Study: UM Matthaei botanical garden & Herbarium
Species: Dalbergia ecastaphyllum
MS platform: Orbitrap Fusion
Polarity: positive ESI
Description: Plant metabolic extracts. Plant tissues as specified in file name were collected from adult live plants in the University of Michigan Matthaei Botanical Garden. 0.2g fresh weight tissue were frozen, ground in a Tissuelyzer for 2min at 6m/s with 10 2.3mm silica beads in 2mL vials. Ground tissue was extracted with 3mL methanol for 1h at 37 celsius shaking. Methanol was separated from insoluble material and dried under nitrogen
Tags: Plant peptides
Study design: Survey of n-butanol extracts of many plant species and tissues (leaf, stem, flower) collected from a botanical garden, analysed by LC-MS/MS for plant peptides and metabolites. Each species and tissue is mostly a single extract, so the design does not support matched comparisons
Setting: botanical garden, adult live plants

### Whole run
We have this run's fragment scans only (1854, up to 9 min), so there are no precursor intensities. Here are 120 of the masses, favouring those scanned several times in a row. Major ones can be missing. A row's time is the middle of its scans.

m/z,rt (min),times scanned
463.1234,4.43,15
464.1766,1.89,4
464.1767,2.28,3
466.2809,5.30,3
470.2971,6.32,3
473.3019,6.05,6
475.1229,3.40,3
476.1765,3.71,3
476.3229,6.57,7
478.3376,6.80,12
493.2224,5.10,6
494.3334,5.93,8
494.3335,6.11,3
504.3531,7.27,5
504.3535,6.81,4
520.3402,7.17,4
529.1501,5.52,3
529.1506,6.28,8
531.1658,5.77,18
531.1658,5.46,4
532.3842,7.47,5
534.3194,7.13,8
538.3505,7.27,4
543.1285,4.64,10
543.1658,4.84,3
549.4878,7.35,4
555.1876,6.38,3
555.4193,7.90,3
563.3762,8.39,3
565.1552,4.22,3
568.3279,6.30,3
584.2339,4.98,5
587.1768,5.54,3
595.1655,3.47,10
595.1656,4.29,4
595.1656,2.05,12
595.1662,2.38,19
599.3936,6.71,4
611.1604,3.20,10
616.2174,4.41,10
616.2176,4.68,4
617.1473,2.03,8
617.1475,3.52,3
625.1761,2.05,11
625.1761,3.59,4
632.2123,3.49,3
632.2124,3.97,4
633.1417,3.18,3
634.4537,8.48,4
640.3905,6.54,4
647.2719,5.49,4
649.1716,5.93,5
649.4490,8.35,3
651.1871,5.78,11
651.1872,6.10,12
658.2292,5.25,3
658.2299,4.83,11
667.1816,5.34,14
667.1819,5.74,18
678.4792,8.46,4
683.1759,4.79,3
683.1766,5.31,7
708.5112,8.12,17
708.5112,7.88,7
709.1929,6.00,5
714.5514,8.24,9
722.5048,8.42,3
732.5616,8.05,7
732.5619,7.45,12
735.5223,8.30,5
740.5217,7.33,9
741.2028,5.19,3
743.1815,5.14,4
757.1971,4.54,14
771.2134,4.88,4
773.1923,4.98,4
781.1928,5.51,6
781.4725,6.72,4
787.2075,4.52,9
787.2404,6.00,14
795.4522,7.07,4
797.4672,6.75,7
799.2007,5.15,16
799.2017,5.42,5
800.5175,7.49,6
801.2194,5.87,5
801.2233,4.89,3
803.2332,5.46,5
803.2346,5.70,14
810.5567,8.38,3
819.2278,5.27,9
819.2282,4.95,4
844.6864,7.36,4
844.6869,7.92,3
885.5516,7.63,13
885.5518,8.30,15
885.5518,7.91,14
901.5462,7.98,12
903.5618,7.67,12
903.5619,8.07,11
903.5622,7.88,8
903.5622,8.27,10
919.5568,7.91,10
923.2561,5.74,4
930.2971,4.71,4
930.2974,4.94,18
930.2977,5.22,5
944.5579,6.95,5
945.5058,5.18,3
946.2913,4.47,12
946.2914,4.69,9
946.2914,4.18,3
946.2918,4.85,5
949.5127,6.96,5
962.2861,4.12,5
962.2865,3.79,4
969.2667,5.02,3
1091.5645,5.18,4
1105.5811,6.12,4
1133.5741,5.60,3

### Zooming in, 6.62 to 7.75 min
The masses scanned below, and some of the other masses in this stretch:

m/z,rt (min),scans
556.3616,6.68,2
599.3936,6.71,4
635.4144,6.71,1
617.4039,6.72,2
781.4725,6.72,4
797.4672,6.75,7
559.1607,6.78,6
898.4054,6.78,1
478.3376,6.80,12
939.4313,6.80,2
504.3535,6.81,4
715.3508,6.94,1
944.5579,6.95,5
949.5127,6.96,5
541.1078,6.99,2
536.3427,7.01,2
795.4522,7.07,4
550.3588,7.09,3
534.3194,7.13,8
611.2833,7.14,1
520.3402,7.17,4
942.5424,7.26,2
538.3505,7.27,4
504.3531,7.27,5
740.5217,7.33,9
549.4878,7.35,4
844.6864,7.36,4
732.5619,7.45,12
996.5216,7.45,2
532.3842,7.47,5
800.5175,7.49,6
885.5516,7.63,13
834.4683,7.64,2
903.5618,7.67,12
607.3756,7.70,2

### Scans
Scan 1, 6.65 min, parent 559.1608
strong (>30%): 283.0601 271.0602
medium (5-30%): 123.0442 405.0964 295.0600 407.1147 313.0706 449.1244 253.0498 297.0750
Likely formula C31H26O10 ([M+H]+, ion C31H27O10+). Confidence 0.84.

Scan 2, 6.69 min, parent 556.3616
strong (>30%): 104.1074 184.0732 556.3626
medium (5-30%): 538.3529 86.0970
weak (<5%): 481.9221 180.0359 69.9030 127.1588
A weak lead: LPC 18:0;O2, C26H54NO9P, [M+H]+. Confidence 0.79.

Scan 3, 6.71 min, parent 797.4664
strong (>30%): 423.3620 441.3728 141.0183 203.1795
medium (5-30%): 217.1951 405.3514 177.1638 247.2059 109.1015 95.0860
[M+H]+ of C42H68O14; a weak lead is Soyasaponin III, CC1(C)CC(O)C2(C)CCC3(C)C(=CCC4C5(C)CCC(OC6OC(C(=O)O)C(O)C(O)C6OC6OC(CO)C(O)C(O)C6O)C(C)(CO)C5CCC43C)C2C1 or something close to it. Confidence 0.52.
Candidates for C42H68O14 [M+H]+, with the chance of each:
Soyasaponin III, CC1(C)CC(O)C2(C)CCC3(C)C(=CCC4C5(C)CCC(OC6OC(C(=O)O)C(O)C(O)C6OC6OC(CO)C(O)C(O)C6O)C(C)(CO)C5CCC43C)C2C1 (29%)
other (71%)

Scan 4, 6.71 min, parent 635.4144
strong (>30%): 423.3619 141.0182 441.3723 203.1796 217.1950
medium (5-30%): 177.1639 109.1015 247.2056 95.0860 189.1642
Likely formula C36H58O9 ([M+H]+, ion C36H59O9+). Confidence 0.87.
Candidates for C36H58O9 [M+H]+, with the chance of each:
soyasapogenol B 3-O-beta-glucuronide, CC1(C)CC(O)C2(C)CCC3(C)C(=CCC4C5(C)CCC(OC6OC(C(=O)O)C(O)C(O)C6O)C(C)(CO)C5CCC43C)C2C1 (17%)
other (83%)

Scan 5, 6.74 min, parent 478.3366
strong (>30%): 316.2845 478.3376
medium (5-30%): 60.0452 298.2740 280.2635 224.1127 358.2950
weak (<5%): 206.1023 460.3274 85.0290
Losses from the precursor: C6H10O5 to 316.2845, C6H12O6 to 298.2740. A weak lead: HexCer 18:0;O2, C24H47NO8, [M+H]+. Confidence 0.62.

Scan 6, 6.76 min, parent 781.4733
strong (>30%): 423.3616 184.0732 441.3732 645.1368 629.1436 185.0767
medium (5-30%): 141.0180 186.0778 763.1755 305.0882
By mass alone: 141.0180 C6H5O4+.

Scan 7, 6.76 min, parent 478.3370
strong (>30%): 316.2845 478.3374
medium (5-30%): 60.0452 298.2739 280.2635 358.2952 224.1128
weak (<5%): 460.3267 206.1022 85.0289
Losses from the precursor: C6H10O5 to 316.2845, C6H12O6 to 298.2739. A weak lead: HexCer 18:0;O2, C24H47NO8, [M+H]+. Confidence 0.62.

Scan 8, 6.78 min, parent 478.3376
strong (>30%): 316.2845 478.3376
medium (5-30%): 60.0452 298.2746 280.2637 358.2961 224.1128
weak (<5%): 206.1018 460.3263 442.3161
Losses from the precursor: C6H10O5 to 316.2845, C6H12O6 to 298.2746. A weak lead: HexCer 18:0;O2, C24H47NO8, [M+H]+. Confidence 0.62.

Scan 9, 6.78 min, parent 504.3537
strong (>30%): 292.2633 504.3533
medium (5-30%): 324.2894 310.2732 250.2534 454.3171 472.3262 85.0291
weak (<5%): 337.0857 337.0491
Losses from the precursor: C6H12O6 to 324.2894. Likely the lipid HexCer 20:1;O2 (C26H49NO8, [M+H]+). Confidence 0.76.

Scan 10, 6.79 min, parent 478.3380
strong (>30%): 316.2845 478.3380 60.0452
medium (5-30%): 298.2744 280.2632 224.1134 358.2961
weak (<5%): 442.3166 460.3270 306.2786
Losses from the precursor: C6H10O5 to 316.2845, C6H12O6 to 298.2744. A weak lead: HexCer 18:0;O2, C24H47NO8, [M+H]+. Confidence 0.62.

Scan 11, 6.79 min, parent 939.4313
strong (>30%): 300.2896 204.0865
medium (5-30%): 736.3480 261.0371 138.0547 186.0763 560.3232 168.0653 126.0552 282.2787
By mass alone: 168.0653 C8H10NO3+, 138.0547 C7H8NO2+, 126.0552 C6H8NO2+.

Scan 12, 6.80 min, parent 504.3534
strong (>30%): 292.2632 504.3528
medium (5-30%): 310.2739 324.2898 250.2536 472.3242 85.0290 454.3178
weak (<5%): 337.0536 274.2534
Losses from the precursor: C6H12O6 to 324.2898. Likely the lipid HexCer 20:1;O2 (C26H49NO8, [M+H]+). Confidence 0.76.

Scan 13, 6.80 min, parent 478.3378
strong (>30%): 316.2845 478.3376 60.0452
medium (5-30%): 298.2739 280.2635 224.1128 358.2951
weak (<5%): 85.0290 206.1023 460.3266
Losses from the precursor: C6H10O5 to 316.2845, C6H12O6 to 298.2739. A weak lead: HexCer 18:0;O2, C24H47NO8, [M+H]+. Confidence 0.62.

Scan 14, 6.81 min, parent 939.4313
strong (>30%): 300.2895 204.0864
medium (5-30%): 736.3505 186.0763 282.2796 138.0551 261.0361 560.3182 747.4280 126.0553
Losses from the precursor: C8H13NO5 to 736.3505. By mass alone: 138.0551 C7H8NO2+, 126.0553 C6H8NO2+.

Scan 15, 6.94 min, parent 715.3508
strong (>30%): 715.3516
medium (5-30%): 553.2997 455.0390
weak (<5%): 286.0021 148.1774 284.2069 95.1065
Losses from the precursor: C6H10O5 to 553.2997. Ion formula probably C43H47N4O6+. A better scan would help confirm this.

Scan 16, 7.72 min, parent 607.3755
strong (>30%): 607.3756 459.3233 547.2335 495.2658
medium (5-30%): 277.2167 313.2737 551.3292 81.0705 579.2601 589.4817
Unknown.

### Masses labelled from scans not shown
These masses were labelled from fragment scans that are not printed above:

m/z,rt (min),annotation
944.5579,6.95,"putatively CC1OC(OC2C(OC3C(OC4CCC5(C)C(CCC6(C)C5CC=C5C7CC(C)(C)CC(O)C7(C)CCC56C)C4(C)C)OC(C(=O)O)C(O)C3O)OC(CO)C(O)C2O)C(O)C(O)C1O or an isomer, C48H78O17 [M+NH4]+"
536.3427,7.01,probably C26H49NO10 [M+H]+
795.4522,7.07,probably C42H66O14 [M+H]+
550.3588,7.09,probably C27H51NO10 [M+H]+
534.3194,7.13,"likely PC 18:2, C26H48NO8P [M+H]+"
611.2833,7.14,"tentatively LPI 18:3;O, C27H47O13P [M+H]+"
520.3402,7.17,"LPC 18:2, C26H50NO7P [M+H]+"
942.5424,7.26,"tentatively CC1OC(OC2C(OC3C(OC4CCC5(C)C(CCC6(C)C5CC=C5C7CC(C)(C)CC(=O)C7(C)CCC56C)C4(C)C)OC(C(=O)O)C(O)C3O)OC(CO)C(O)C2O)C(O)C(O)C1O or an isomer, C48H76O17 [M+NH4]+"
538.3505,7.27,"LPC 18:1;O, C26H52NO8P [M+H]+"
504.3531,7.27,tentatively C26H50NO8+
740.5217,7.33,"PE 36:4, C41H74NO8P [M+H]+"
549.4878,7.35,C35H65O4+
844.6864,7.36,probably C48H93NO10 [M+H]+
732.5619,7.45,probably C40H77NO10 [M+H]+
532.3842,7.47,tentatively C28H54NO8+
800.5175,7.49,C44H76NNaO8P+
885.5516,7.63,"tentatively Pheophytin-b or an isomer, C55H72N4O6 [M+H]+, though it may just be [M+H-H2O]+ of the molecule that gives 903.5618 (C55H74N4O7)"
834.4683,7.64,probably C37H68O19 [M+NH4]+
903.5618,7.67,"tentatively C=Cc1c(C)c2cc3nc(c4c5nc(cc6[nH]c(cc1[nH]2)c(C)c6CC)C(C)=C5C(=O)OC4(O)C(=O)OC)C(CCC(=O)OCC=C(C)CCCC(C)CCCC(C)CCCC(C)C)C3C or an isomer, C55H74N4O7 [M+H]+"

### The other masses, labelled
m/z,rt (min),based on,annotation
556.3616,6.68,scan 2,"tentatively LPC 18:0;O2, C26H54NO9P [M+H]+"
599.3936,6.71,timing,probably [M+H-2H2O]+ of the molecule that gives 635.4144 (C36H58O9)
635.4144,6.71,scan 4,probably C36H58O9 [M+H]+
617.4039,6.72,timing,probably [M+H-H2O]+ of the molecule that gives 635.4144 (C36H58O9)
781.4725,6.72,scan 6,unassigned
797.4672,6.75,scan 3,"tentatively Soyasaponin III or an isomer, C42H68O14 [M+H]+"
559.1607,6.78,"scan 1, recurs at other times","probably C31H26O10 [M+H]+ (perhaps background, or a peak's tail)"
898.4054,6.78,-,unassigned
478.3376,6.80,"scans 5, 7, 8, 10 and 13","tentatively HexCer 18:0;O2, C24H47NO8 [M+H]+"
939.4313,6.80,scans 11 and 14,unassigned
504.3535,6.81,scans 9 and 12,"likely HexCer 20:1;O2, C26H49NO8 [M+H]+"
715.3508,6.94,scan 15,tentatively C43H47N4O6+
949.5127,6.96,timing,probably [M+Na]+ of the molecule that gives 944.5579 (C48H78O17)
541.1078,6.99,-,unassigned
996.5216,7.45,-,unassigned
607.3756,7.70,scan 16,unassigned

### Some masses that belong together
- At 6.71 min, 3 masses probably come from one molecule, C36H58O9: 635.4144 [M+H]+, 617.4039 [M+H-H2O]+ and 599.3936 [M+H-2H2O]+.
- At 6.95 min, 2 masses probably come from one molecule, putatively CC1OC(OC2C(OC3C(OC4CCC5(C)C(CCC6(C)C5CC=C5C7CC(C)(C)CC(O)C7(C)CCC56C)C4(C)C)OC(C(=O)O)C(O)C3O)OC(CO)C(O)C2O)C(O)C(O)C1O or an isomer (C48H78O17): 944.5579 [M+NH4]+ and 949.5127 [M+Na]+.